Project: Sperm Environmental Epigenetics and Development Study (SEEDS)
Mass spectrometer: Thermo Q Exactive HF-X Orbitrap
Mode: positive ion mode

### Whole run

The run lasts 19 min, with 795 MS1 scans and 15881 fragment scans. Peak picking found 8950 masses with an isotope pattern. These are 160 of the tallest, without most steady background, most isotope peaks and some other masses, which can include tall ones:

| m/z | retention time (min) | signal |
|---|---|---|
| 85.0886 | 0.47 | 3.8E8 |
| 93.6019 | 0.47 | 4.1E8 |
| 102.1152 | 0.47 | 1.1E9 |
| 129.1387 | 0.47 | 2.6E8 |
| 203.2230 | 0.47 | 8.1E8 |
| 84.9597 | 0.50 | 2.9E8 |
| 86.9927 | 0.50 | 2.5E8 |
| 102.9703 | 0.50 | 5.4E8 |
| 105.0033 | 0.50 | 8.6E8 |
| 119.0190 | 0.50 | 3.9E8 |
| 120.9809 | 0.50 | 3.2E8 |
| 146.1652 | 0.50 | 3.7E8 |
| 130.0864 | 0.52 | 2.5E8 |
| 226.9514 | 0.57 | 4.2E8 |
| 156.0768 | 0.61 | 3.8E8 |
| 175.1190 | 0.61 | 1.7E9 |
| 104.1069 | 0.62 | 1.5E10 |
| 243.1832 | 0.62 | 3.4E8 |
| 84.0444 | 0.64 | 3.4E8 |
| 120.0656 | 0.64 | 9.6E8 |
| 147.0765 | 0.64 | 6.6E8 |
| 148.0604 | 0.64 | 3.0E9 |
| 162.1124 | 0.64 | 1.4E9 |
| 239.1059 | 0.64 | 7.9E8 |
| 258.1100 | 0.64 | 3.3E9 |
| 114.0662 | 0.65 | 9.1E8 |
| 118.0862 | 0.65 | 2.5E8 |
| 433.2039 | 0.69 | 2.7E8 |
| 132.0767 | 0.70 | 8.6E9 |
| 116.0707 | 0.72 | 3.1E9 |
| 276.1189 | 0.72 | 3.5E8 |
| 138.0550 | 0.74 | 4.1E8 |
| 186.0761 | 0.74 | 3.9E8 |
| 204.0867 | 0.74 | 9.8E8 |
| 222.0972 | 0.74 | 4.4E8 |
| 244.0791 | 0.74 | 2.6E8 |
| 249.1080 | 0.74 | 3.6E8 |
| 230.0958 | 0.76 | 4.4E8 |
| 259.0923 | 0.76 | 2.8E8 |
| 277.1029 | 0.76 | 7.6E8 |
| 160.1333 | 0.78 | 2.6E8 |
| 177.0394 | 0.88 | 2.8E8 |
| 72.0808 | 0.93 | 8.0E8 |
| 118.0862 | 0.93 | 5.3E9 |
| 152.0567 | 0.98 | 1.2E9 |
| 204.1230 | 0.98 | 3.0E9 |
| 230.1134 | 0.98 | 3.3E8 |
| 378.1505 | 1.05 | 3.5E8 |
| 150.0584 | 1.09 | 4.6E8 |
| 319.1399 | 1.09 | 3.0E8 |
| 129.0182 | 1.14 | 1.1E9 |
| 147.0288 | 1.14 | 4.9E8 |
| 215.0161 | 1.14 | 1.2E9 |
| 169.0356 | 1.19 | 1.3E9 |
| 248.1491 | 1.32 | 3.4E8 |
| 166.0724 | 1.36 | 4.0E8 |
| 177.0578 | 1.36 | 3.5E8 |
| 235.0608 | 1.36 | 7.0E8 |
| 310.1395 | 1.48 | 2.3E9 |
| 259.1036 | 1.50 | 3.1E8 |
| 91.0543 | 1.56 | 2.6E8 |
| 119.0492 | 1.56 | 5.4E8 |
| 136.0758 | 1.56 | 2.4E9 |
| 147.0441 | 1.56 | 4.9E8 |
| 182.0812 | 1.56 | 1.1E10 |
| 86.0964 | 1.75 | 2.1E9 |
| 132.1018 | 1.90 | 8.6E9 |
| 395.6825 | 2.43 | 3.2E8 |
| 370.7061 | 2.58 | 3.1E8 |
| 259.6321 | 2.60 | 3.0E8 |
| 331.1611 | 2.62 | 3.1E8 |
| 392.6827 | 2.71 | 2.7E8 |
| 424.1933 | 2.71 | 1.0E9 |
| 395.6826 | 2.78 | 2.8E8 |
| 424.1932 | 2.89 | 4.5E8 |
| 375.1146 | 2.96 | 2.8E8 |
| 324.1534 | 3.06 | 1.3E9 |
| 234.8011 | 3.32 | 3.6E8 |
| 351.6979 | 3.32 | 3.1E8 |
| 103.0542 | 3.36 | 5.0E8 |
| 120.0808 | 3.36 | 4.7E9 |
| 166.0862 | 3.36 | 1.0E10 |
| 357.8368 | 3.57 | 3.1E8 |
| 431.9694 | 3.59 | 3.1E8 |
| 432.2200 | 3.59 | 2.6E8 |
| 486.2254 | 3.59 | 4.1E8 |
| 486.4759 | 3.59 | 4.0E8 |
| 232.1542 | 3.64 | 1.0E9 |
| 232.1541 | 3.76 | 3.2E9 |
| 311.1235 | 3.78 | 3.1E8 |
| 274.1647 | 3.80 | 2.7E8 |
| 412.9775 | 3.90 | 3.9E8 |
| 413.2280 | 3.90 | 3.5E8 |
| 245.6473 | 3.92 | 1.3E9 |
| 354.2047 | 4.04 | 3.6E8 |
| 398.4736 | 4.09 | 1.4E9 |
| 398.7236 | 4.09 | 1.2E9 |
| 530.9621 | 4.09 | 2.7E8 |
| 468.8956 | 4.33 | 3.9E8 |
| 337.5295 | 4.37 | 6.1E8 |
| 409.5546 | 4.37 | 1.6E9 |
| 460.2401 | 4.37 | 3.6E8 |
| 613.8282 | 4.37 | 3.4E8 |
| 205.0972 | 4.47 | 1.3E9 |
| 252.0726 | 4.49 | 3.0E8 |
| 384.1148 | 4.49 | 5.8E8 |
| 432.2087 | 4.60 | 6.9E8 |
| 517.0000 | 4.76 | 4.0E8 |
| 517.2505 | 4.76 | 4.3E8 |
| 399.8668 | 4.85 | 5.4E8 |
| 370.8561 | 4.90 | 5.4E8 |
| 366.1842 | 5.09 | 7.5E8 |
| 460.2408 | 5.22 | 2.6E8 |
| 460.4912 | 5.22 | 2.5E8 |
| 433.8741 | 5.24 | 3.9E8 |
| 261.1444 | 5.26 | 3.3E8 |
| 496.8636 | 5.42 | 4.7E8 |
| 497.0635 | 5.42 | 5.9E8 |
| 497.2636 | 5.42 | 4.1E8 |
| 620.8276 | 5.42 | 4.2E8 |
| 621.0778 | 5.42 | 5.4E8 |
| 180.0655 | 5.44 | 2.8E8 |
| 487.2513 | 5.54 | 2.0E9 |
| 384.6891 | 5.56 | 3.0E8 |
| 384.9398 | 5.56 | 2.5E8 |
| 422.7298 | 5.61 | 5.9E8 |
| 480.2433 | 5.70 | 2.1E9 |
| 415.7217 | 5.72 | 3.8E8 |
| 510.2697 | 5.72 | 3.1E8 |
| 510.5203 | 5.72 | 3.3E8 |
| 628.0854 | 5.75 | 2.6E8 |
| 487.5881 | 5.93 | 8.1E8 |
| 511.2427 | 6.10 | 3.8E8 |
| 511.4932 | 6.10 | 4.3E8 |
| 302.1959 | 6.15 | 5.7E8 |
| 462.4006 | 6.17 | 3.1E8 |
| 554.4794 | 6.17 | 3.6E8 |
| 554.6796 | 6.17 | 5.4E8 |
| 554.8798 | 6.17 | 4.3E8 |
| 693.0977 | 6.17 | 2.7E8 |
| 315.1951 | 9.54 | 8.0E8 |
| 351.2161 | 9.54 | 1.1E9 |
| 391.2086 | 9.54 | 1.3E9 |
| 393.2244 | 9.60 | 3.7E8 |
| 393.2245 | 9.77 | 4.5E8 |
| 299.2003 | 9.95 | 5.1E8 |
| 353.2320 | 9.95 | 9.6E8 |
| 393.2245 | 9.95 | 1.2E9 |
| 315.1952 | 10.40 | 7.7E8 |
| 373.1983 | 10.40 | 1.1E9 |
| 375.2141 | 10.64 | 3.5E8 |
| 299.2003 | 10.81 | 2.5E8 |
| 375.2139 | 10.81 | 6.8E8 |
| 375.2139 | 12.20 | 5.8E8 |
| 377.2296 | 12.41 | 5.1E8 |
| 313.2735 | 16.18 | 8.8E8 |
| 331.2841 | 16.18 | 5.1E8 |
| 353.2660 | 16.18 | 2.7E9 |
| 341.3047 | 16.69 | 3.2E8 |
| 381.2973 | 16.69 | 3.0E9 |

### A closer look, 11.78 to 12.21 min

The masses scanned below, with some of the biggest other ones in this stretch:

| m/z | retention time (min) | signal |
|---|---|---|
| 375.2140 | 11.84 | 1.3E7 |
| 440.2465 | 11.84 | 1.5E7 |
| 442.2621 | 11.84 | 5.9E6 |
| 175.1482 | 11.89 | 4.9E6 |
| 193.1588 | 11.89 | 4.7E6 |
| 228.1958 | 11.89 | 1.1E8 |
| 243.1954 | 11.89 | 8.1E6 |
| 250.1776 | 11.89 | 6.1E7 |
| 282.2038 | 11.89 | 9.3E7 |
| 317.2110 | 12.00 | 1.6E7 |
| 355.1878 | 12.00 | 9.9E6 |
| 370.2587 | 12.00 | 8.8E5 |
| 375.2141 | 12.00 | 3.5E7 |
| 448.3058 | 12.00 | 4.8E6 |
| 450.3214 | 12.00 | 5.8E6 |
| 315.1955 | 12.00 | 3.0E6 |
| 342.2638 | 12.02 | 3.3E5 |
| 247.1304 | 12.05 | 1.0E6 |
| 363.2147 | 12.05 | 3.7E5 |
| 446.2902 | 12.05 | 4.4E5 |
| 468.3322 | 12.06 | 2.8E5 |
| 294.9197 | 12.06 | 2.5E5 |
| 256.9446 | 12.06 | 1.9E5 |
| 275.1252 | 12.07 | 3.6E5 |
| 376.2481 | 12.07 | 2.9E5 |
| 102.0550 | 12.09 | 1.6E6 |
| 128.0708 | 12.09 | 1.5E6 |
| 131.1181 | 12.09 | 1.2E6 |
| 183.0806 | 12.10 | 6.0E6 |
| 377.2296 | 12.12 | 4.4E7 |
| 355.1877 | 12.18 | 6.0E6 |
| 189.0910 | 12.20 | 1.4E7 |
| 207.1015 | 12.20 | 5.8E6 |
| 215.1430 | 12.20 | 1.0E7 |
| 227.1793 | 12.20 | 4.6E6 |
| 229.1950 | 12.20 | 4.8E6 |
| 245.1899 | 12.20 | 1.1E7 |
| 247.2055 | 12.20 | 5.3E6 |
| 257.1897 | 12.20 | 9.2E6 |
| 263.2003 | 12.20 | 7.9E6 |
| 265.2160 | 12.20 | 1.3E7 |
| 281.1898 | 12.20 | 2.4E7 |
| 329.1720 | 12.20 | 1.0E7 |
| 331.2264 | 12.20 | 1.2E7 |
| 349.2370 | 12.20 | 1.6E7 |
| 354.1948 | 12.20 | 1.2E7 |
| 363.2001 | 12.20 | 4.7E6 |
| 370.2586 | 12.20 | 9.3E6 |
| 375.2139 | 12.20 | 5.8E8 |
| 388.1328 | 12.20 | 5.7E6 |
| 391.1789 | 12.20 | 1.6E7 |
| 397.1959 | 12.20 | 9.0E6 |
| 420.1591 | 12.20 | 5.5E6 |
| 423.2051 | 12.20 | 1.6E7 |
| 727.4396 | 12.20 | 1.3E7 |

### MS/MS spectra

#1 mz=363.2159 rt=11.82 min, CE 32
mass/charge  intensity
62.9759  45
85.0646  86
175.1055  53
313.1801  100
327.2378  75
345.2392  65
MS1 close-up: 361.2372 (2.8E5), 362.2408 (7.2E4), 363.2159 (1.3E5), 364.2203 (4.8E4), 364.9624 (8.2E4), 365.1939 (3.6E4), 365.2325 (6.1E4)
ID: Ion formula probably C21H31O5+.

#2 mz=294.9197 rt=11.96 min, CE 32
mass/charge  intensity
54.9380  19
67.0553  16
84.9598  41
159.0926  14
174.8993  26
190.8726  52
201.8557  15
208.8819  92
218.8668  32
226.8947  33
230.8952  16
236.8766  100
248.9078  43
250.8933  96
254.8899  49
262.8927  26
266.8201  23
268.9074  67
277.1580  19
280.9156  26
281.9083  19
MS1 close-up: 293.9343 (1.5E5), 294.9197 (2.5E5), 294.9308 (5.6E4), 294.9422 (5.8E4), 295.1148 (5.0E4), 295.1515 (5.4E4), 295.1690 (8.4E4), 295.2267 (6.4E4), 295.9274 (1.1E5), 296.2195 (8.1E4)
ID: Likely inorganic or metal-containing ion. Estimated probability 0.80. The spectrum may be mixed.

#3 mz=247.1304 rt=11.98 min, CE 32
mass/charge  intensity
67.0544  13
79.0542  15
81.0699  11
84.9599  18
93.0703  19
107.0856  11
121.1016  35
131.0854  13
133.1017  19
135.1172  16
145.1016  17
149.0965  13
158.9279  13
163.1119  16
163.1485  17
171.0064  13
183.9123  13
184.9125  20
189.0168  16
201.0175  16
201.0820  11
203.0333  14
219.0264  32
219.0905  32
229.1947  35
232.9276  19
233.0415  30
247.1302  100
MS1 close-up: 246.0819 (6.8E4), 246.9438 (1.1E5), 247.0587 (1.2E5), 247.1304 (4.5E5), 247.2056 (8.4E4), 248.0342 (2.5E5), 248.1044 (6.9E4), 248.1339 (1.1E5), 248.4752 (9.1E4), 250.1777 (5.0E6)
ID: Ion formula probably C11H15N6O+. The call may need more than this one scan.

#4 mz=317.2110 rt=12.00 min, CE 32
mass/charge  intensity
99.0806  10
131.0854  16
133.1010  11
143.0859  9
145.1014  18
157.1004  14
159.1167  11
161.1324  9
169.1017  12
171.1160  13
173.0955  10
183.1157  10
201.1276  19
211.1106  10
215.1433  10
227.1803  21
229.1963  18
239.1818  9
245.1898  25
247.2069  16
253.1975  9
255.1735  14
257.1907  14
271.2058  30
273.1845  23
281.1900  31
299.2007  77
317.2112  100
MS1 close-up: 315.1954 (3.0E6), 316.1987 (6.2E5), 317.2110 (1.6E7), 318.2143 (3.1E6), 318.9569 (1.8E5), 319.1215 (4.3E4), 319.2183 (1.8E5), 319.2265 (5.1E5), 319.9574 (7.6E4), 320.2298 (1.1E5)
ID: Ion formula C20H29O3+; adduct and structure open. Estimated probability 1.00.
Annotated peaks: 317.2112 C20H29O3+ (precursor); 299.2007 C20H27O2+ loss of H2O; 281.1900 C20H25O+ loss of 2 H2O; 273.1845 C18H25O2+ loss of C2H4O; 271.2058 C19H27O+ loss of CH2O2; 257.1907 C18H25O+ loss of C2H4O2; 245.1898 C17H25O+ loss of C3H4O2; 227.1803 C17H23+ loss of C3H6O3; 215.1433 C15H19O+ loss of C5H10O2; 201.1276 C14H17O+ loss of C6H12O2; 173.0955 C12H13O+ loss of C8H16O2; 171.1160 C13H15+ loss of C7H14O3; 169.1017 C13H13+ loss of C7H16O3; 161.1324 C12H17+ loss of C8H12O3; 159.1167 C12H15+ loss of C8H14O3; 157.1004 C12H13+ loss of C8H16O3; 145.1014 C11H13+ loss of C9H16O3; 143.0859 C11H11+ loss of C9H18O3; 133.1010 C10H13+ loss of C10H16O3; 131.0854 C10H11+ loss of C10H18O3; 99.0806 C6H11O+

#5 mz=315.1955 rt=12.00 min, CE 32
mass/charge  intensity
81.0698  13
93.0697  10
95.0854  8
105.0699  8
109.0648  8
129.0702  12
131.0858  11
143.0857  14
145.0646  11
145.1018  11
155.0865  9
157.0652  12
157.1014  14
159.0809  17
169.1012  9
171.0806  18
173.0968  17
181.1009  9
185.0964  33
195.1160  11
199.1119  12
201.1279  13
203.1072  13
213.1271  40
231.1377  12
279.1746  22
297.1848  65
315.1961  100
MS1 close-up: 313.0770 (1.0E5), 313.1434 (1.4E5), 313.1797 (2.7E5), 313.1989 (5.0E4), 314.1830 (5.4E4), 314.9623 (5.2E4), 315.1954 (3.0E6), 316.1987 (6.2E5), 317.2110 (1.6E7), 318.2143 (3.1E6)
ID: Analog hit: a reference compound | CCCCC=CC=CC1=C(C=CCCCCC(=O)O)CCC1=O | [M+H]+ | delta -2.0157 | -H2. Likely C20H26O3, observed as [M+H]+. The formula is firmer than the structure.
Annotated peaks: 315.1961 C20H27O3+ (precursor); 297.1848 C20H25O2+ loss of H2O; 279.1746 C20H23O+ loss of 2 H2O; 213.1271 C15H17O+ loss of C5H10O2; 203.1072 C13H15O2+ loss of C7H12O; 201.1279 C14H17O+ loss of C6H10O2; 199.1119 C14H15O+ loss of C6H12O2; 185.0964 C13H13O+ loss of C7H14O2; 181.1009 C14H13+ loss of C6H14O3; 173.0968 C12H13O+ loss of C8H14O2; 171.0806 C12H11O+ loss of C8H16O2; 169.1012 C13H13+ loss of C7H14O3; 159.0809 C11H11O+ loss of C9H16O2; 157.1014 C12H13+ loss of C8H14O3; 157.0652 C11H9O+ loss of C9H18O2; 155.0865 C12H11+ loss of C8H16O3; 145.1018 C11H13+ loss of C9H14O3; 145.0646 C10H9O+ loss of C10H18O2; 143.0857 C11H11+ loss of C9H16O3; 131.0858 C10H11+ loss of C10H16O3; 129.0702 C10H9+ loss of C10H18O3; 105.0699 C8H9+; 95.0854 C7H11+; 93.0697 C7H9+; 81.0698 C6H9+

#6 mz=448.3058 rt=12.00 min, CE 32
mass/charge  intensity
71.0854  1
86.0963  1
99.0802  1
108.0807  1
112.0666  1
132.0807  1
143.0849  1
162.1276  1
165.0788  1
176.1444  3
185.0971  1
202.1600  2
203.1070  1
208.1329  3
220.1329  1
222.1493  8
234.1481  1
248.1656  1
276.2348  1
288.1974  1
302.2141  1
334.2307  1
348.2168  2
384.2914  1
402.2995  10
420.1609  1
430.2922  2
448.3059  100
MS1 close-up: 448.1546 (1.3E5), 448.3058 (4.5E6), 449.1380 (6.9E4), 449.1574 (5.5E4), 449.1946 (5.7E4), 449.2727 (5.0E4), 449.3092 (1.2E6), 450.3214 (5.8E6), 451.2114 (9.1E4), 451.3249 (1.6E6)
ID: Ion formula C26H42NO5+; adduct and structure open. Estimated probability 0.97.
Annotated peaks: 448.3059 C26H42NO5+ (precursor); 402.2995 C25H40NO3+ loss of CH2O2; 384.2914 C25H38NO2+ loss of CH2O2 + H2O; 348.2168 C20H30NO4+ loss of C6H12O; 248.1656 C15H22NO2+; 234.1481 C14H20NO2+; 222.1493 C13H20NO2+; 220.1329 C13H18NO2+; 208.1329 C12H18NO2+; 203.1070 C13H15O2+; 202.1600 C14H20N+; 185.0971 C13H13O+; 176.1444 C12H18N+; 162.1276 C11H16N+; 143.0849 C11H11+; 132.0807 C9H10N+; 108.0807 C7H10N+; 99.0802 C6H11O+; 86.0963 C5H12N+; 71.0854 C5H11+

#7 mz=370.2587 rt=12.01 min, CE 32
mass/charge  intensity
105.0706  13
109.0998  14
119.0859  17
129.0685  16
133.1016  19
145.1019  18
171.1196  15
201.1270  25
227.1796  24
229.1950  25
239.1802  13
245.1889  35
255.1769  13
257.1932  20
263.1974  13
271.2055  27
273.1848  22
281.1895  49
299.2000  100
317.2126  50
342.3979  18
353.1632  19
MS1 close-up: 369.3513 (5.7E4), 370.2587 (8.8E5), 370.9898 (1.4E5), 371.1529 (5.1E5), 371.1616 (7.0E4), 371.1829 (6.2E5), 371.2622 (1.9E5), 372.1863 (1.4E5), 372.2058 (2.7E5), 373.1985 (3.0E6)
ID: Likely Prostaglandin E2, CCCCCC(O)C=CC1C(O)CC(=O)C1CC=CCCCC(=O)O or a close isomer (C20H32O5, [M+NH4]+). Estimated probability 0.79.
Annotated peaks: 299.2000 C20H27O2+; 281.1895 C20H25O+; 273.1848 C18H25O2+; 271.2055 C19H27O+; 239.1802 C18H23+; 229.1950 C17H25+; 227.1796 C17H23+; 201.1270 C14H17O+; 145.1019 C11H13+; 133.1016 C10H13+; 119.0859 C9H11+; 105.0706 C8H9+
Chance of each structure for C20H32O5 [M+NH4]+: Prostaglandin E2, CCCCCC(O)C=CC1C(O)CC(=O)C1CC=CCCCC(=O)O, p=47%; CCCCCC=CCC1C(=O)CC(O)C1C=CC(O)CCCC(=O)O, p=9%; not listed, p=44%

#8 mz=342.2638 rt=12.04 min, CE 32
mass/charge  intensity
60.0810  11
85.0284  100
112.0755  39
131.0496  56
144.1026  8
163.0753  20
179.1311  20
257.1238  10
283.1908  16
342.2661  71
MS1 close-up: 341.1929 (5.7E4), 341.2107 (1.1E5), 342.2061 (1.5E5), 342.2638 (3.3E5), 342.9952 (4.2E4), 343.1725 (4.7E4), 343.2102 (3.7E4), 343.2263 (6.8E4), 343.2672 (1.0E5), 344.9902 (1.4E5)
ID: [M+H]+ of CAR 12:1, C19H35NO4 (rule-based lipid annotation).
Annotated peaks: 342.2661 C19H36NO4+ (precursor); 283.1908 C16H27O4+ loss of C3H9N; 179.1311 C11H17NO+•; 163.0753 C10H11O2+; 144.1026 C7H14NO2+ loss of C12H22O2; 131.0496 C9H7O+; 112.0755 C6H10NO+; 85.0284 C4H5O2+; 60.0810 C3H10N+

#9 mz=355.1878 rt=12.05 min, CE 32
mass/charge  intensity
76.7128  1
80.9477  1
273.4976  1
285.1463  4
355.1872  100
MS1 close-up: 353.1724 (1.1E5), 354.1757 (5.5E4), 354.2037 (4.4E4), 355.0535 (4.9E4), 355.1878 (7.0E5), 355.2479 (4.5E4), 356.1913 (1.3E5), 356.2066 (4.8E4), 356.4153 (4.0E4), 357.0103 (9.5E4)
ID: Ion formula C20H28NaO4+; adduct and structure open. May be an in-source fragment.

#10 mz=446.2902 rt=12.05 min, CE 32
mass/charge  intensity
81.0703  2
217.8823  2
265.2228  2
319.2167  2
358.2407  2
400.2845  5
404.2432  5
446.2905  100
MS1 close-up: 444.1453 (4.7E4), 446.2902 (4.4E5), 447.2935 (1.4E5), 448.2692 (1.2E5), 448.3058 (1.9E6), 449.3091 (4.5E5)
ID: Ion formula probably C26H40NO5+. Estimated probability 0.68.
Annotated peaks: 446.2905 C26H40NO5+ (precursor); 404.2432 C23H34NO5+ loss of C3H6; 400.2845 C25H38NO3+ loss of CH2O2; 81.0703 C6H9+

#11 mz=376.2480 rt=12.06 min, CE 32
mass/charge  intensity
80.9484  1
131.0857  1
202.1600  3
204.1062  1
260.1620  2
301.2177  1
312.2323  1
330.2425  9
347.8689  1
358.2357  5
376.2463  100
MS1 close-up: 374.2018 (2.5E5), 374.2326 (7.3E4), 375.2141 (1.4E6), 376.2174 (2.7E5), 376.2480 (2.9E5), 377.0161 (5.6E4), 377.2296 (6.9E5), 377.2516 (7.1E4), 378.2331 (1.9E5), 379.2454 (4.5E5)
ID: [M+H]+ of C22H33NO4; best candidate, uncertain: Neotuberostemonine, CCC1C2CCCCN3C(C4CC(C)C(=O)O4)CC(C4C(C)C(=O)OC14)C23. Estimated probability 0.52.
Annotated peaks: 376.2463 C22H34NO4+ (precursor); 330.2425 C21H32NO2+ loss of CH2O2; 312.2323 C21H30NO+ loss of CH2O2 + H2O; 202.1600 C14H20N+ loss of C8H14O4; 131.0857 C10H11+
Chance of each structure for C22H33NO4 [M+H]+: Neotuberostemonine, CCC1C2CCCCN3C(C4CC(C)C(=O)O4)CC(C4C(C)C(=O)OC14)C23, p=52%; not listed, p=48%

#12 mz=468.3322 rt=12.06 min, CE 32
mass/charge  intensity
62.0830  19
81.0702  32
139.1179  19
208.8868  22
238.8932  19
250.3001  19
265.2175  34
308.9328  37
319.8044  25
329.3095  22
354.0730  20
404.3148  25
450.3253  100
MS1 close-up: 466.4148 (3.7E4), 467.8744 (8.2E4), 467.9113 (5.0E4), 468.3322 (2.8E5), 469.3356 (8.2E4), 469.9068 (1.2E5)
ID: Ion formula probably C26H46NO6+. Another ion of the same compound would help confirm this.

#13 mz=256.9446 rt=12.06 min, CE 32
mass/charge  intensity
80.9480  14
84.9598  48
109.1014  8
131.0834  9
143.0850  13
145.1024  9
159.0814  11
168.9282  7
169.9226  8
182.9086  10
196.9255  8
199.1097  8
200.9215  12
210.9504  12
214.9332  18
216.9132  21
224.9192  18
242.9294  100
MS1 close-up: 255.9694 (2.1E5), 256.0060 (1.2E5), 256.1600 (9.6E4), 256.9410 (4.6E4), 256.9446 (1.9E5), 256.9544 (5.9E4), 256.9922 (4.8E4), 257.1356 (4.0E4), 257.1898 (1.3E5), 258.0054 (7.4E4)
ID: Likely inorganic or metal-containing ion. Estimated probability 0.80. The spectrum may be mixed.

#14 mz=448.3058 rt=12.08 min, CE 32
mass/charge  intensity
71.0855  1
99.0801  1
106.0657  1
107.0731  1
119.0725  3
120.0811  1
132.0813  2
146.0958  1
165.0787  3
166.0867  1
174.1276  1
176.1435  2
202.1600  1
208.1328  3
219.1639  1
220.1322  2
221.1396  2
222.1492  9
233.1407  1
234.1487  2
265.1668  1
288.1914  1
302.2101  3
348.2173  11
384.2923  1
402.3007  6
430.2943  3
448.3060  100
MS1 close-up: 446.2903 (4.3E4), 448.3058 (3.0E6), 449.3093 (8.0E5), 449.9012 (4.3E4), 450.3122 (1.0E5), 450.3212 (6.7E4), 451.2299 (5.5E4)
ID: Ion formula C26H42NO5+; adduct and structure open. Estimated probability 0.97.
Annotated peaks: 448.3060 C26H42NO5+ (precursor); 430.2943 C26H40NO4+ loss of H2O; 402.3007 C25H40NO3+ loss of CH2O2; 348.2173 C20H30NO4+ loss of C6H12O; 265.1668 C15H23NO3+•; 234.1487 C14H20NO2+; 233.1407 C14H19NO2+•; 222.1492 C13H20NO2+; 208.1328 C12H18NO2+; 202.1600 C14H20N+; 176.1435 C12H18N+; 174.1276 C12H16N+; 166.0867 C9H12NO2+; 165.0787 C9H11NO2+•; 146.0958 C10H12N+; 132.0813 C9H10N+; 120.0811 C8H10N+; 119.0725 C8H9N+•; 107.0731 C7H9N+•; 106.0657 C7H8N+; 99.0801 C6H11O+; 71.0855 C5H11+

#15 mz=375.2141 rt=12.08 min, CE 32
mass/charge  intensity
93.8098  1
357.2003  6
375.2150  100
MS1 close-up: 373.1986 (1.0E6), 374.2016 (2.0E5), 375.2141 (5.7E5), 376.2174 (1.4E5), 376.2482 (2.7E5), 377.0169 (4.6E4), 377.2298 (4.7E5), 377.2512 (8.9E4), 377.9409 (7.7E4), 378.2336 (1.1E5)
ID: Elutes with scan 7, and together they fit one molecule, C20H32O5, as [M+NH4]+ there and [M+Na]+ here. So this ion is probably C20H32NaO5+.

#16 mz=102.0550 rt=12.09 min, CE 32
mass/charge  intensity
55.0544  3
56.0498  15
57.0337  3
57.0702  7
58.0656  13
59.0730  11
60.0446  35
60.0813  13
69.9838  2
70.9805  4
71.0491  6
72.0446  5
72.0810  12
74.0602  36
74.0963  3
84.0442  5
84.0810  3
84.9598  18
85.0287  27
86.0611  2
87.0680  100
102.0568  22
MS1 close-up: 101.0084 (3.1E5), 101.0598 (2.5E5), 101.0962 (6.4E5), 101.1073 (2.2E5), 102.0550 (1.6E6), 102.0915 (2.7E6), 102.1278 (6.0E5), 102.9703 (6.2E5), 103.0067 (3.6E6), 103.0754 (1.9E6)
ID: Ion C4H8NO2+, likely [M+H]+ of C4H7NO2; structure open. The spectrum may be mixed.

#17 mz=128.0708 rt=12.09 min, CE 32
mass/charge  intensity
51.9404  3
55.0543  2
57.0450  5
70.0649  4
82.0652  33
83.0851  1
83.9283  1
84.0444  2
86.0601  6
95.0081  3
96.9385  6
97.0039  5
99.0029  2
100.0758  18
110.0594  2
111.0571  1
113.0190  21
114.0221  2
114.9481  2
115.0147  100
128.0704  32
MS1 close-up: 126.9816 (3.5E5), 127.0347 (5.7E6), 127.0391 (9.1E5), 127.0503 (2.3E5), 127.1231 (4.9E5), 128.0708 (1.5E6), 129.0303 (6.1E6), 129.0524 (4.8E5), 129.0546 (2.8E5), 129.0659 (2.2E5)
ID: Ion formula C6H10NO2+; adduct and structure open. Some main peaks are unassigned, so the spectrum may be mixed.

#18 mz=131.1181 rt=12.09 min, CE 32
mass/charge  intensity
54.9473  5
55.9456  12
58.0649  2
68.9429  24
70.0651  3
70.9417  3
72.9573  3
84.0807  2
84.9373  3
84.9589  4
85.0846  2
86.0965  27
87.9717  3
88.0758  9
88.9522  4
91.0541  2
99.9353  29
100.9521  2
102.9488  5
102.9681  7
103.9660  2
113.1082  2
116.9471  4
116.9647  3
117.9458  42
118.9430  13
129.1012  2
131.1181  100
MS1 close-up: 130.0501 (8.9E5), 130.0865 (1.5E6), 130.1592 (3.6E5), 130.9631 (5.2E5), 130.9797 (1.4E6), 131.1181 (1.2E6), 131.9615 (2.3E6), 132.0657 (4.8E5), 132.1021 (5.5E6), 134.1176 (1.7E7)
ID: Likely inorganic or metal-containing ion. Estimated probability 0.80. The spectrum may be mixed.

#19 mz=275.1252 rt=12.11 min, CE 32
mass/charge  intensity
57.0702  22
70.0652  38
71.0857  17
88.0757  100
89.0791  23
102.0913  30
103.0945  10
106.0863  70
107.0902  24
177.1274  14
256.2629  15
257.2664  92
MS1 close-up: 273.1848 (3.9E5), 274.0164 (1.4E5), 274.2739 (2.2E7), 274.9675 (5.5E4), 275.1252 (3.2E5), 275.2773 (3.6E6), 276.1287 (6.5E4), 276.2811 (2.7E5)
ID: By mass alone: 106.0863 C4H12NO2+, 102.0913 C5H12NO+, 88.0757 C4H10NO+, 71.0857 C5H11+, 70.0652 C4H8N+, 57.0702 C4H9+. Often a marker: 70.0652 (proline immonium); isomers are possible. The spectrum may be mixed.

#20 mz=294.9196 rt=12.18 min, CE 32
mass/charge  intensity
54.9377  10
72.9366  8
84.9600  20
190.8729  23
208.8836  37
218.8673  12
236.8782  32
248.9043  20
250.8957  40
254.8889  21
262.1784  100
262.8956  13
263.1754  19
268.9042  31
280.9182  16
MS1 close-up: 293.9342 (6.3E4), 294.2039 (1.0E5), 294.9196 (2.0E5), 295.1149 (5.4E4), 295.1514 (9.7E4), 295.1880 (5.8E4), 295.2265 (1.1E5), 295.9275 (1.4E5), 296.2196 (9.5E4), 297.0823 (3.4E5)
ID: Likely inorganic or metal-containing ion. Estimated probability 0.80. The spectrum may be mixed.

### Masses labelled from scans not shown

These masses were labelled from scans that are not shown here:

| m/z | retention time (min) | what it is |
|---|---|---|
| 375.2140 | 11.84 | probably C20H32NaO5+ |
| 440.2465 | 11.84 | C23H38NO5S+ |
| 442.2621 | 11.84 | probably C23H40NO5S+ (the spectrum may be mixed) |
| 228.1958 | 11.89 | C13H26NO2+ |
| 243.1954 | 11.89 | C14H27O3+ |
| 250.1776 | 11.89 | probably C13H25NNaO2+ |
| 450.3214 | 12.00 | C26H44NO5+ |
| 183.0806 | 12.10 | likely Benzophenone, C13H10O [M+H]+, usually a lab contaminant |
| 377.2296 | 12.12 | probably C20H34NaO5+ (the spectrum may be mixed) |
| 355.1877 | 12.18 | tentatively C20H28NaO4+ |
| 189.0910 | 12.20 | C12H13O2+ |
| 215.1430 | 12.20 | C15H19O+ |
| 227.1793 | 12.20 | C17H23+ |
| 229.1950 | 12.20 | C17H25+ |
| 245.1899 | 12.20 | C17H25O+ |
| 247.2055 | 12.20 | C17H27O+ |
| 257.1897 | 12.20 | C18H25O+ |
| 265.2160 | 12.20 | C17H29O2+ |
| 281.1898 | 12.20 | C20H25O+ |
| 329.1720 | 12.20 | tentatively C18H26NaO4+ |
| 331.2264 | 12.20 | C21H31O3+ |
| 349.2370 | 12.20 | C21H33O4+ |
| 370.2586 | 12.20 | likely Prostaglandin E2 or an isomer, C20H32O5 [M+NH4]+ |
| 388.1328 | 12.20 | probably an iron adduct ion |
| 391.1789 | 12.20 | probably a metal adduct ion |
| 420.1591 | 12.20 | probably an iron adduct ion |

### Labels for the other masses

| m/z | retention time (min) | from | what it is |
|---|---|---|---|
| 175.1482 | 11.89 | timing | probably [M+H-2H2O]+ of the molecule that gives 228.1958 (C13H22O2) |
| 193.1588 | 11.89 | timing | probably [M+H-H2O]+ of the molecule that gives 228.1958 (C13H22O2) |
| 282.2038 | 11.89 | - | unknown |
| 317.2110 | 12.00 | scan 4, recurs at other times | C20H29O3+ (perhaps background, or a peak's tail) |
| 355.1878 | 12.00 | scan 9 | probably C20H28NaO4+ |
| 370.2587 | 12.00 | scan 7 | likely Prostaglandin E2 or an isomer, C20H32O5 [M+NH4]+ |
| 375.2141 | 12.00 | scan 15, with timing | probably [M+Na]+ of the molecule that gives 370.2587 (likely Prostaglandin E2 or an isomer) |
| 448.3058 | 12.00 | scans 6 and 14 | C26H42NO5+ |
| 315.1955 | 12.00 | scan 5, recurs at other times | probably C20H26O3 [M+H]+ (perhaps background, or a peak's tail) |
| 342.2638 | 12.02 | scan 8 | CAR 12:1, C19H35NO4 [M+H]+ |
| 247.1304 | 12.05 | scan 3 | tentatively C11H15N6O+ |
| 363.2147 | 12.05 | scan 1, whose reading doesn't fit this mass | unknown |
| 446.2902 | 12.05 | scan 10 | tentatively C26H40NO5+ |
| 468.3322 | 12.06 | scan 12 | tentatively C26H46NO6+ |
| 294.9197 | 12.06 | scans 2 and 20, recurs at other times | probably an inorganic or metal-containing ion (perhaps background, or a peak's tail) |
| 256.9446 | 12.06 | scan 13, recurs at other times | probably an inorganic or metal-containing ion (perhaps background, or a peak's tail) |
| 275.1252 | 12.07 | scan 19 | unknown |
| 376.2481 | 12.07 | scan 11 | tentatively Neotuberostemonine, C22H33NO4 [M+H]+ |
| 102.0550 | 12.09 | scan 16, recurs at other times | probably C4H7NO2 [M+H]+ (the spectrum may be mixed) (perhaps background, or a peak's tail) |
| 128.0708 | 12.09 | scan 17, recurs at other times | probably C6H10NO2+ (the spectrum may be mixed) (perhaps background, or a peak's tail) |
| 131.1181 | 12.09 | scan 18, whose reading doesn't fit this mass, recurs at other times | unknown (perhaps background, or a peak's tail) |
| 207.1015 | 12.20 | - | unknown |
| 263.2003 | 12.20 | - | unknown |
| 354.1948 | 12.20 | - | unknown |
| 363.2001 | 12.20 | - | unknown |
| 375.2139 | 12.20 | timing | probably [M+Na]+ of the molecule that gives 370.2586 (likely Prostaglandin E2 or an isomer) |
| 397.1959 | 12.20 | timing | probably [M+2Na-H]+ of the molecule that gives 370.2586 (likely Prostaglandin E2 or an isomer) |
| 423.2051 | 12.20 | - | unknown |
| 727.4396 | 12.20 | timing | probably [2M+Na]+ of the molecule that gives 370.2586 (likely Prostaglandin E2 or an isomer) |

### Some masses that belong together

- At 11.89 min, 3 masses probably come from one molecule, C13H22O2: 228.1958 [M+NH4]+, 193.1588 [M+H-H2O]+ and 175.1482 [M+H-2H2O]+.
- At 12.00 min, 2 masses probably come from one molecule, likely Prostaglandin E2 or an isomer (C20H32O5): 370.2587 [M+NH4]+ and 375.2141 [M+Na]+.
- At 12.20 min, 4 masses probably come from one molecule, likely Prostaglandin E2 or an isomer (C20H32O5): 370.2586 [M+NH4]+, 375.2139 [M+Na]+, 397.1959 [M+2Na-H]+ and 727.4396 [2M+Na]+.